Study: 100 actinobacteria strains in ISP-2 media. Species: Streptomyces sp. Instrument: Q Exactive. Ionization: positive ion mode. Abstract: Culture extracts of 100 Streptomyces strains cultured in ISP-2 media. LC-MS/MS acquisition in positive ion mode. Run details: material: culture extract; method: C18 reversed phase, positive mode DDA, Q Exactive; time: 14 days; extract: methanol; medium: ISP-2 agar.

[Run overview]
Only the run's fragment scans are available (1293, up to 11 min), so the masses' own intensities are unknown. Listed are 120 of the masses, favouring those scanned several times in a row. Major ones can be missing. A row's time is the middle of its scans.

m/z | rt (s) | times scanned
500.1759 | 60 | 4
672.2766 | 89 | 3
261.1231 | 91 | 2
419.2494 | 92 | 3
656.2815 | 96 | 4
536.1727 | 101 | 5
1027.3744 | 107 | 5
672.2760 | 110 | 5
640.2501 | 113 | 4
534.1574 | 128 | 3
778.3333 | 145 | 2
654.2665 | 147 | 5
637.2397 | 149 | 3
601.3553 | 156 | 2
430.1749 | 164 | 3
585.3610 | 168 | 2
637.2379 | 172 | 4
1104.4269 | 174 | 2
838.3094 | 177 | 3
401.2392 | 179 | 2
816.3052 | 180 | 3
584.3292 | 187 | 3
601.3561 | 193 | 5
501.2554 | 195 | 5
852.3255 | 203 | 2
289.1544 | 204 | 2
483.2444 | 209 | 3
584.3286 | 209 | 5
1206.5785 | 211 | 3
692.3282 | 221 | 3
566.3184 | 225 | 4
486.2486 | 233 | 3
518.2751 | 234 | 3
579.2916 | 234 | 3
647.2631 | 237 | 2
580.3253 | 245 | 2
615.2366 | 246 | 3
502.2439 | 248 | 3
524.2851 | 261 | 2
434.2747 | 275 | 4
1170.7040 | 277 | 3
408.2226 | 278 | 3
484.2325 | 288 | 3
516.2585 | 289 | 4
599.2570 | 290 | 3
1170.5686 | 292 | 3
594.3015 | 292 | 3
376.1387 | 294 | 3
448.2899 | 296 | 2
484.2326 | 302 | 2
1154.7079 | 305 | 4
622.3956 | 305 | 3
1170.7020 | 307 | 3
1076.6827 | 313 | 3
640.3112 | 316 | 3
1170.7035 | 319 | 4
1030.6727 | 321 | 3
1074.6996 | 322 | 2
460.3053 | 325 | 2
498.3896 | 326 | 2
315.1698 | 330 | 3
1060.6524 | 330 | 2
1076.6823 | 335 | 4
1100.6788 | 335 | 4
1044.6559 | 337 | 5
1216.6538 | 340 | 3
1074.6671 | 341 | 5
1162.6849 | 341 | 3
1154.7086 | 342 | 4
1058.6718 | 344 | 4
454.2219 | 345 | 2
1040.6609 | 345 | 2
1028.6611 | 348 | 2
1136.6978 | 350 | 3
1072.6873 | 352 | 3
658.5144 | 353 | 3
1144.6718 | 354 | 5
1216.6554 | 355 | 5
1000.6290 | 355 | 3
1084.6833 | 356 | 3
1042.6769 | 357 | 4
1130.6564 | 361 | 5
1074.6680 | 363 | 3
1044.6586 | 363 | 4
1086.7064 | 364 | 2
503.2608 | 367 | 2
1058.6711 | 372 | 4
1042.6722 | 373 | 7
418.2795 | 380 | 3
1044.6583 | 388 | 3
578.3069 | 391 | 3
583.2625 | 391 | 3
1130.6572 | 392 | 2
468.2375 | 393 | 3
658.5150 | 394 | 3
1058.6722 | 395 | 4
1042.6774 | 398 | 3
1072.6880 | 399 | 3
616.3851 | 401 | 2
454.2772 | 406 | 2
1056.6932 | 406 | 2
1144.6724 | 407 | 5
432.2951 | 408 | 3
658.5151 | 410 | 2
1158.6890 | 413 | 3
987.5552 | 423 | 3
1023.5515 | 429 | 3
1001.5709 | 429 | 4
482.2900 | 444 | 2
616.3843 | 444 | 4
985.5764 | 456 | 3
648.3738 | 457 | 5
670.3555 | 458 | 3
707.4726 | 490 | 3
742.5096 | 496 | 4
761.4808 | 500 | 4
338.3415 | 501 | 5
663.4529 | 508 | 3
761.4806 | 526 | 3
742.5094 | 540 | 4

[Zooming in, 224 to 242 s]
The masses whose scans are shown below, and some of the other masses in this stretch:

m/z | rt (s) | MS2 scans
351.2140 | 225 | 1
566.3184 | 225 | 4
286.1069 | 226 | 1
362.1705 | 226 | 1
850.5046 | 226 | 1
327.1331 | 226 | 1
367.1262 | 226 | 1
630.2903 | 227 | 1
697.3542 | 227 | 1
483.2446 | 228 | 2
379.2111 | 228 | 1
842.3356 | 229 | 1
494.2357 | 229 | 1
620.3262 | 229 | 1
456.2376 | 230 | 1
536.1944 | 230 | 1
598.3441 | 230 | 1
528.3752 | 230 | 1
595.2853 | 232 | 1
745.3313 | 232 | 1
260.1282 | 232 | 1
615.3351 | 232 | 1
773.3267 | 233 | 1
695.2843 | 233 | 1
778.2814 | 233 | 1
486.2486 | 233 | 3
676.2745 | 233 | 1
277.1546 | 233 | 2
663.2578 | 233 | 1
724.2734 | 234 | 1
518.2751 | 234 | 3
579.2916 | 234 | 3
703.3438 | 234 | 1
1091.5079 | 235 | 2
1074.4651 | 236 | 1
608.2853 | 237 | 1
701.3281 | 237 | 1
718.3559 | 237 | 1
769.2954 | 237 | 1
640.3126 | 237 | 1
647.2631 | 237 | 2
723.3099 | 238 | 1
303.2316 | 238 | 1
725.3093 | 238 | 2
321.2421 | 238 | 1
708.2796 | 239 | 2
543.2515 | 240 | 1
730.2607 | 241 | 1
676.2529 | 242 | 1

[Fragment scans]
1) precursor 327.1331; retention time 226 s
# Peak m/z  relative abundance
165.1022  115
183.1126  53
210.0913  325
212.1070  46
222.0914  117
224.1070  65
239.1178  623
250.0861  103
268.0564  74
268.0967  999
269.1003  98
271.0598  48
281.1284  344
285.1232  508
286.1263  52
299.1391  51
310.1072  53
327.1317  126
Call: Best ion formula, uncertain: C18H19N2O4+.
Assigned peaks: 327.1317 = precursor; 310.1072 = C18H16NO4+; 299.1391 = C17H19N2O3+; 285.1232 = C16H17N2O3+; 281.1284 = C17H17N2O2+; 268.0967 = C16H14NO3+; 250.0861 = C16H12NO2+; 239.1178 = C15H15N2O+; 224.1070 = C15H14NO+; 222.0914 = C15H12NO+; 212.1070 = C14H14NO+; 210.0913 = C14H12NO+; 165.1022 = C9H13N2O+

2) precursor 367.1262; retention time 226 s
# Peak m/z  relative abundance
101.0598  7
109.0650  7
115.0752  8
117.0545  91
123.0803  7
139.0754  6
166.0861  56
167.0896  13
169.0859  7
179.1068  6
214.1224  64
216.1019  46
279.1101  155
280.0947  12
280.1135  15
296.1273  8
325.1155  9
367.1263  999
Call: Best ion formula, uncertain: C18H20N2NaO5+. This ion alone may not settle the call.
Assigned peaks: 367.1263 = precursor; 325.1155 = C16H18N2NaO4+; 296.1273 = C18H18NO3+; 280.0947 = C15H15NNaO3+; 279.1101 = C15H16N2NaO2+; 216.1019 = C13H14NO2+; 214.1224 = C14H16NO+; 179.1068 = C11H15O2+; 169.0859 = C9H13O3+; 166.0861 = C9H12NO2+; 139.0754 = C8H11O2+; 123.0803 = C8H11O+; 117.0545 = C5H9O3+; 115.0752 = C6H11O2+; 109.0650 = C7H9O+; 101.0598 = C5H9O2+

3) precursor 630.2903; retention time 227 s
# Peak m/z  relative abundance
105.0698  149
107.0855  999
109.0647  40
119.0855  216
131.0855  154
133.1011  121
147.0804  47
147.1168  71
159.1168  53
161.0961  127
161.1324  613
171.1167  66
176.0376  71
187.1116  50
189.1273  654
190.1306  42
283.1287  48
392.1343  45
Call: Best ion formula, uncertain: C33H44NO11+.
Assigned peaks: 392.1343 = C19H22NO8+; 189.1273 = C13H17O+; 187.1116 = C13H15O+; 171.1167 = C13H15+; 161.1324 = C12H17+; 161.0961 = C11H13O+; 159.1168 = C12H15+; 147.1168 = C11H15+; 147.0804 = C10H11O+; 133.1011 = C10H13+; 131.0855 = C10H11+; 119.0855 = C9H11+; 109.0647 = C7H9O+; 107.0855 = C8H11+; 105.0698 = C8H9+

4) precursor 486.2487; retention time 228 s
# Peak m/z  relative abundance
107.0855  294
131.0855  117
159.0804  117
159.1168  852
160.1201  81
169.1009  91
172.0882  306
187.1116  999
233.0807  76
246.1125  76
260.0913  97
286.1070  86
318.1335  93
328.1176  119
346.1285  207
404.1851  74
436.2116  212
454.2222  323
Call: Ion C27H36NO7+, likely [M+H]+ of C27H35NO7; structure open.
Assigned peaks: 454.2222 = C26H32NO6+; 436.2116 = C26H30NO5+; 404.1851 = C25H26NO4+; 346.1285 = C18H20NO6+; 328.1176 = C18H18NO5+; 318.1335 = C17H20NO5+; 286.1070 = C16H16NO4+; 260.0913 = C14H14NO4+; 246.1125 = C14H16NO3+; 233.0807 = C13H13O4+; 187.1116 = C13H15O+; 172.0882 = C12H12O+•; 169.1009 = C13H13+; 159.1168 = C12H15+; 159.0804 = C11H11O+; 131.0855 = C10H11+; 107.0855 = C8H11+

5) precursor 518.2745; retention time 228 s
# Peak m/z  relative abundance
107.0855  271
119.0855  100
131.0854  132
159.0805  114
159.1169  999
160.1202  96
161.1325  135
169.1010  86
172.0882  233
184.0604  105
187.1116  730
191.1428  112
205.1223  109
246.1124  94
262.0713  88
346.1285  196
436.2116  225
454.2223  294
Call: Ion C28H40NO8+, likely [M+H]+ of C28H39NO8; structure open.
Assigned peaks: 454.2223 = C26H32NO6+; 436.2116 = C26H30NO5+; 346.1285 = C18H20NO6+; 262.0713 = C13H12NO5+; 246.1124 = C14H16NO3+; 205.1223 = C13H17O2+; 191.1428 = C13H19O+; 187.1116 = C13H15O+; 184.0604 = C8H10NO4+; 172.0882 = C12H12O+•; 169.1010 = C13H13+; 161.1325 = C12H17+; 159.1169 = C12H15+; 159.0805 = C11H11O+; 131.0854 = C10H11+; 119.0855 = C9H11+; 107.0855 = C8H11+

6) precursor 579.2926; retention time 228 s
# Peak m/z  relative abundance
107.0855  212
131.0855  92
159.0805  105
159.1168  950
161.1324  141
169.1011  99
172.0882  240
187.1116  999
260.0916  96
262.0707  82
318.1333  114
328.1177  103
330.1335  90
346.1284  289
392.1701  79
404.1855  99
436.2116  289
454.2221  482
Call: Best ion formula, uncertain: C29H43N2O10+.
Assigned peaks: 454.2221 = C26H32NO6+; 436.2116 = C26H30NO5+; 392.1701 = C20H26NO7+; 346.1284 = C18H20NO6+; 330.1335 = C18H20NO5+; 328.1177 = C18H18NO5+; 318.1333 = C17H20NO5+; 262.0707 = C13H12NO5+; 260.0916 = C14H14NO4+; 187.1116 = C13H15O+; 172.0882 = C12H12O+•; 169.1011 = C13H13+; 161.1324 = C12H17+; 159.1168 = C12H15+; 159.0805 = C11H11O+; 131.0855 = C10H11+; 107.0855 = C8H11+

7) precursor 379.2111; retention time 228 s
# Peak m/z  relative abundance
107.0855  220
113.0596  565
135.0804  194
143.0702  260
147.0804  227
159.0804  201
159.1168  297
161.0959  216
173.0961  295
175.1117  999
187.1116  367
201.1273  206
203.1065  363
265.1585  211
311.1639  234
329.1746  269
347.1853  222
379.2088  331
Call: The ion is C21H31O6+.
Assigned peaks: 379.2088 = precursor; 347.1853 = C20H27O5+; 329.1746 = C20H25O4+; 311.1639 = C20H23O3+; 265.1585 = C19H21O+; 203.1065 = C13H15O2+; 201.1273 = C14H17O+; 187.1116 = C13H15O+; 175.1117 = C12H15O+; 173.0961 = C12H13O+; 161.0959 = C11H13O+; 159.1168 = C12H15+; 159.0804 = C11H11O+; 147.0804 = C10H11O+; 143.0702 = C7H11O3+; 135.0804 = C9H11O+; 113.0596 = C6H9O2+; 107.0855 = C8H11+

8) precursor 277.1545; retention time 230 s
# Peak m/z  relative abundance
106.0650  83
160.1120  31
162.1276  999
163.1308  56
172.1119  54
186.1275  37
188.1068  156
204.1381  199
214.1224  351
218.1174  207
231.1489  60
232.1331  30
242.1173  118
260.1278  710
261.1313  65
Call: Ion C15H21N2O3+, likely [M+H]+ of C15H20N2O3; structure open.
Assigned peaks: 260.1278 = C15H18NO3+; 242.1173 = C15H16NO2+; 231.1489 = C14H19N2O+; 218.1174 = C13H16NO2+; 214.1224 = C14H16NO+; 204.1381 = C13H18NO+; 188.1068 = C12H14NO+; 172.1119 = C12H14N+; 162.1276 = C11H16N+; 106.0650 = C7H8N+

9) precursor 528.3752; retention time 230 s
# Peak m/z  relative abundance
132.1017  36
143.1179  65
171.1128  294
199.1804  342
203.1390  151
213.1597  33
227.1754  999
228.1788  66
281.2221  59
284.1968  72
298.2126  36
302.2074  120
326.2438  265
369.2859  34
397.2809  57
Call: Ion C26H50N5O6+, likely [M+H]+ of C26H49N5O6; structure open. Class: Carboxylic acids and derivatives.
Assigned peaks: 397.2809 = C20H37N4O4+; 326.2438 = C17H32N3O3+; 302.2074 = C14H28N3O4+; 284.1968 = C14H26N3O3+; 281.2221 = C16H29N2O2+; 227.1754 = C12H23N2O2+; 203.1390 = C9H19N2O3+; 199.1804 = C11H23N2O+; 171.1128 = C8H15N2O2+; 143.1179 = C7H15N2O+

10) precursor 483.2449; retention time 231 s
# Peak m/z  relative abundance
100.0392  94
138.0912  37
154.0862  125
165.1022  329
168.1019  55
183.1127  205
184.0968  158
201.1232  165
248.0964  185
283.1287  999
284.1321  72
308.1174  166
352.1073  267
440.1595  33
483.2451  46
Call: Best ion formula, uncertain: C22H35N4O8+.
Assigned peaks: 483.2451 = precursor; 283.1287 = C13H19N2O5+; 201.1232 = C9H17N2O3+; 184.0968 = C9H14NO3+; 183.1127 = C9H15N2O2+; 168.1019 = C9H14NO2+; 165.1022 = C9H13N2O+; 154.0862 = C8H12NO2+; 100.0392 = C4H6NO2+

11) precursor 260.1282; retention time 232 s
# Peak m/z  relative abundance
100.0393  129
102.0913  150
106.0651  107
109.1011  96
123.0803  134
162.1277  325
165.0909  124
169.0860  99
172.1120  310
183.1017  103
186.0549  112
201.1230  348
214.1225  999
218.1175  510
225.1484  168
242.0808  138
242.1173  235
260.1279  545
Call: Elutes with scan 8, and the two masses fit one molecule, C15H20N2O3, as [M+H]+ there and [M+H-NH3]+ here. The ion is then C15H18NO3+.
Assigned peaks: 260.1279 = precursor; 242.1173 = C15H16NO2+; 218.1175 = C13H16NO2+; 214.1225 = C14H16NO+; 186.0549 = C11H8NO2+; 183.1017 = C10H15O3+; 172.1120 = C12H14N+; 169.0860 = C9H13O3+; 165.0909 = C10H13O2+; 162.1277 = C11H16N+; 123.0803 = C8H11O+; 109.1011 = C8H13+; 106.0651 = C7H8N+; 102.0913 = C5H12NO+; 100.0393 = C4H6NO2+

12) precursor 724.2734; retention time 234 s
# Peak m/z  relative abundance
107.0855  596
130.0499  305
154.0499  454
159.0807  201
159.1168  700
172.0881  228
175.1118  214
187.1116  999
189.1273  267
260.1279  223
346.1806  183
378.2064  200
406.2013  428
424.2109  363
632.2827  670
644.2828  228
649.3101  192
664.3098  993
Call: Low-mass fragments fit 159.1168 C12H15+, 154.0499 C7H8NO3+, 130.0499 C5H8NO3+, 107.0855 C8H11+.

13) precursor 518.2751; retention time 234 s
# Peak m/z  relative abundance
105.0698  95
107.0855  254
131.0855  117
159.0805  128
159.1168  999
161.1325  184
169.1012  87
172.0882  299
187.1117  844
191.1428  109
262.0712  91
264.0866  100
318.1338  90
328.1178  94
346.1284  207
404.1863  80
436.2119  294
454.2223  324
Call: Ion C28H40NO8+, likely [M+H]+ of C28H39NO8; structure open.
Assigned peaks: 454.2223 = C26H32NO6+; 436.2119 = C26H30NO5+; 404.1863 = C25H26NO4+; 346.1284 = C18H20NO6+; 328.1178 = C18H18NO5+; 318.1338 = C17H20NO5+; 264.0866 = C13H14NO5+; 262.0712 = C13H12NO5+; 191.1428 = C13H19O+; 187.1117 = C13H15O+; 172.0882 = C12H12O+•; 169.1012 = C13H13+; 161.1325 = C12H17+; 159.1168 = C12H15+; 159.0805 = C11H11O+; 131.0855 = C10H11+; 107.0855 = C8H11+; 105.0698 = C8H9+

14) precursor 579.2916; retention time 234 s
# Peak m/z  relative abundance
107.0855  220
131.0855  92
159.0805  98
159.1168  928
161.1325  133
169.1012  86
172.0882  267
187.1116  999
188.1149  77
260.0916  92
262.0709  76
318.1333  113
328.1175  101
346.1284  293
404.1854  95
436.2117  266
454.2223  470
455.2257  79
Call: Best ion formula, uncertain: C29H43N2O10+.
Assigned peaks: 454.2223 = C26H32NO6+; 436.2117 = C26H30NO5+; 346.1284 = C18H20NO6+; 328.1175 = C18H18NO5+; 318.1333 = C17H20NO5+; 262.0709 = C13H12NO5+; 260.0916 = C14H14NO4+; 187.1116 = C13H15O+; 172.0882 = C12H12O+•; 169.1012 = C13H13+; 161.1325 = C12H17+; 159.1168 = C12H15+; 159.0805 = C11H11O+; 131.0855 = C10H11+; 107.0855 = C8H11+

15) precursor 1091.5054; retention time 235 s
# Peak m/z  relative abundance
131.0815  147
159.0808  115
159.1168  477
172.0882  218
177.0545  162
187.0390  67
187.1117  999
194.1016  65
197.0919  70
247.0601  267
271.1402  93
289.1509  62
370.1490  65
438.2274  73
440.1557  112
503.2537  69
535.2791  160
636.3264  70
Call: Low-mass fragments fit 159.1168 C12H15+, 131.0815 C5H11N2O2+.

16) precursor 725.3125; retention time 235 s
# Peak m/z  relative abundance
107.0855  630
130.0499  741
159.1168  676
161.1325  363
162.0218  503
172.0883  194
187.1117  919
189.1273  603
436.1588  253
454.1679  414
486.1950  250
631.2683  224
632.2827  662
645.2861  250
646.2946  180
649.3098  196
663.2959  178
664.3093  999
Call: Low-mass fragments fit 161.1325 C12H17+, 159.1168 C12H15+, 130.0499 C5H8NO3+, 107.0855 C8H11+.

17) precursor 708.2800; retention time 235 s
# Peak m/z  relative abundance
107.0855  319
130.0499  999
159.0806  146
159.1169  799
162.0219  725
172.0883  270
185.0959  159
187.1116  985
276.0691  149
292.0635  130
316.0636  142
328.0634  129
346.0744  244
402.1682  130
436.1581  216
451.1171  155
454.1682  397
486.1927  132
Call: Low-mass fragments fit 159.1169 C12H15+, 130.0499 C5H8NO3+, 107.0855 C8H11+.

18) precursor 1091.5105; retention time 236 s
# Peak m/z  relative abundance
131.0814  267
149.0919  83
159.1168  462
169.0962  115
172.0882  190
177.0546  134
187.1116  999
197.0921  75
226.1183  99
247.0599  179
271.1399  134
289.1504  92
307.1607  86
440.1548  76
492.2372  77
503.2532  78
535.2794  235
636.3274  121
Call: Low-mass fragments fit 159.1168 C12H15+, 149.0919 C5H13N2O3+, 131.0814 C5H11N2O2+.

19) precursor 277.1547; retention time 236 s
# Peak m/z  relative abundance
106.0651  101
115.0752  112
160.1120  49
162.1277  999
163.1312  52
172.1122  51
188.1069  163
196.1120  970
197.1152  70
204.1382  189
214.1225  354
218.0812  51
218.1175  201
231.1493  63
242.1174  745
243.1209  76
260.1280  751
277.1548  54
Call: Ion C15H21N2O3+, likely [M+H]+ of C15H20N2O3; structure open.
Assigned peaks: 277.1548 = precursor; 260.1280 = C15H18NO3+; 242.1174 = C15H16NO2+; 231.1493 = C14H19N2O+; 218.1175 = C13H16NO2+; 218.0812 = C12H12NO3+; 214.1225 = C14H16NO+; 204.1382 = C13H18NO+; 196.1120 = C14H14N+; 188.1069 = C12H14NO+; 172.1122 = C12H14N+; 162.1277 = C11H16N+; 160.1120 = C11H14N+; 115.0752 = C6H11O2+; 106.0651 = C7H8N+

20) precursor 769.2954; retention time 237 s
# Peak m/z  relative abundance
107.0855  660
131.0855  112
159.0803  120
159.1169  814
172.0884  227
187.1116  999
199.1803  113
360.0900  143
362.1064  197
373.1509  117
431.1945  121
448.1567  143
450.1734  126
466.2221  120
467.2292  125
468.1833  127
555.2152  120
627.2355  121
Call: Low-mass fragments fit 159.1169 C12H15+, 131.0855 C10H11+, 107.0855 C8H11+.

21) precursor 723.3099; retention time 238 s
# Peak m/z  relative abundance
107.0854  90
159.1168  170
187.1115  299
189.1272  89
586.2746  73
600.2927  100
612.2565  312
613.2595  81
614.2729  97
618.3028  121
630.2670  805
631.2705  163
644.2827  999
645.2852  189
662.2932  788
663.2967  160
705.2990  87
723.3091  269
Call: Low-mass fragments fit 159.1168 C12H15+, 107.0854 C8H11+. Tentative formulas, best first: C31H52N2O15P+ 0.15.

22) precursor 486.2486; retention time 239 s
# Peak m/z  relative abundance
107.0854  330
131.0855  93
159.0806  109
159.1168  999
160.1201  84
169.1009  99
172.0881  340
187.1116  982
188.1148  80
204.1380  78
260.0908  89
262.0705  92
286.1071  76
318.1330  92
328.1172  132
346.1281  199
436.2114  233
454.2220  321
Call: Ion C27H36NO7+, likely [M+H]+ of C27H35NO7; structure open.
Assigned peaks: 454.2220 = C26H32NO6+; 436.2114 = C26H30NO5+; 346.1281 = C18H20NO6+; 328.1172 = C18H18NO5+; 318.1330 = C17H20NO5+; 286.1071 = C16H16NO4+; 262.0705 = C13H12NO5+; 260.0908 = C14H14NO4+; 204.1380 = C13H18NO+; 187.1116 = C13H15O+; 172.0881 = C12H12O+•; 169.1009 = C13H13+; 159.1168 = C12H15+; 159.0806 = C11H11O+; 131.0855 = C10H11+; 107.0854 = C8H11+

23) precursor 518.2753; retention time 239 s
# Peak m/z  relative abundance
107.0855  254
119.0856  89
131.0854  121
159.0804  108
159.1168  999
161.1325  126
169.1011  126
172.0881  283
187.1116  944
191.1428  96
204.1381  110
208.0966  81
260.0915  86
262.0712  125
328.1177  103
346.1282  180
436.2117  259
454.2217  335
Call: Ion C28H40NO8+, likely [M+H]+ of C28H39NO8; structure open.
Assigned peaks: 454.2217 = C26H32NO6+; 436.2117 = C26H30NO5+; 346.1282 = C18H20NO6+; 328.1177 = C18H18NO5+; 262.0712 = C13H12NO5+; 260.0915 = C14H14NO4+; 208.0966 = C11H14NO3+; 204.1381 = C13H18NO+; 191.1428 = C13H19O+; 187.1116 = C13H15O+; 172.0881 = C12H12O+•; 169.1011 = C13H13+; 161.1325 = C12H17+; 159.1168 = C12H15+; 159.0804 = C11H11O+; 131.0854 = C10H11+; 119.0856 = C9H11+; 107.0855 = C8H11+

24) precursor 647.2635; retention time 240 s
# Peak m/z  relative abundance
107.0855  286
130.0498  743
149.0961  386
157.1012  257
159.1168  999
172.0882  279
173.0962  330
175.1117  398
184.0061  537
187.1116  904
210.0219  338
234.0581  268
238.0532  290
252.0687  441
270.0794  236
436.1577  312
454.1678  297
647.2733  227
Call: Low-mass fragments fit 159.1168 C12H15+, 157.1012 C12H13+, 149.0961 C10H13O+, 130.0498 C5H8NO3+, 107.0855 C8H11+.

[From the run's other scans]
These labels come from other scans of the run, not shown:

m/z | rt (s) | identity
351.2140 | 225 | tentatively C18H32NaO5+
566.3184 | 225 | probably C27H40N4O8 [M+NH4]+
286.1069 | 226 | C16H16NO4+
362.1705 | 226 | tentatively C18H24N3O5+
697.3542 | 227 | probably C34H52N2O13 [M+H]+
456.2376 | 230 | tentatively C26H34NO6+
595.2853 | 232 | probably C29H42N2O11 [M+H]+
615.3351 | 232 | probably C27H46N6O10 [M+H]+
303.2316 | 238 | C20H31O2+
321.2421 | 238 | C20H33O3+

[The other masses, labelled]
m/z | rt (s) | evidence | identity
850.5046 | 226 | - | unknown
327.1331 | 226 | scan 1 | tentatively C18H19N2O4+
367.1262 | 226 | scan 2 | tentatively C18H20N2NaO5+
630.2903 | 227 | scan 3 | tentatively C33H44NO11+
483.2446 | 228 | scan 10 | tentatively C22H35N4O8+
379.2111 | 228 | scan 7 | C21H31O6+
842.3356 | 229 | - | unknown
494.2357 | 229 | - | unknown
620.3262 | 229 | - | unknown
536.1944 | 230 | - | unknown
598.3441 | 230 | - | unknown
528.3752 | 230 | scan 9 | probably C26H49N5O6 [M+H]+
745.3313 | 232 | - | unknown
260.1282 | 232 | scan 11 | probably C15H17NO3 [M+H]+
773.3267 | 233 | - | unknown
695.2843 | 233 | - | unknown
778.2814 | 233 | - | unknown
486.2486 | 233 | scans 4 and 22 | probably C27H35NO7 [M+H]+
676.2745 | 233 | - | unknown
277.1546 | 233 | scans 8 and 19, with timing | probably [M+NH4]+ of the molecule that gives 260.1282 (C15H17NO3)
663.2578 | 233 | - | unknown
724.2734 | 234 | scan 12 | unknown
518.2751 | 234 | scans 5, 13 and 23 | probably C28H39NO8 [M+H]+
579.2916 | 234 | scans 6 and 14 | tentatively C29H43N2O10+
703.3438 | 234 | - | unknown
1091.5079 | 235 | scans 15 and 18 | unknown
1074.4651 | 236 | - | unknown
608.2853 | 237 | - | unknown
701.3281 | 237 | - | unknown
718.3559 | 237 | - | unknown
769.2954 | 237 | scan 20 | unknown
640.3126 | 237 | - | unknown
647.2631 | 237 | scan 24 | unknown
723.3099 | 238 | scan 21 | unknown
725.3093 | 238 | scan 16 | unknown
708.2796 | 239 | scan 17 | unknown
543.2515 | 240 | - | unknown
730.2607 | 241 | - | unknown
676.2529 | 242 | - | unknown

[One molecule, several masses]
- At 232 s, 2 masses probably come from one molecule, C15H17NO3: 260.1282 [M+H]+ and 277.1546 [M+NH4]+.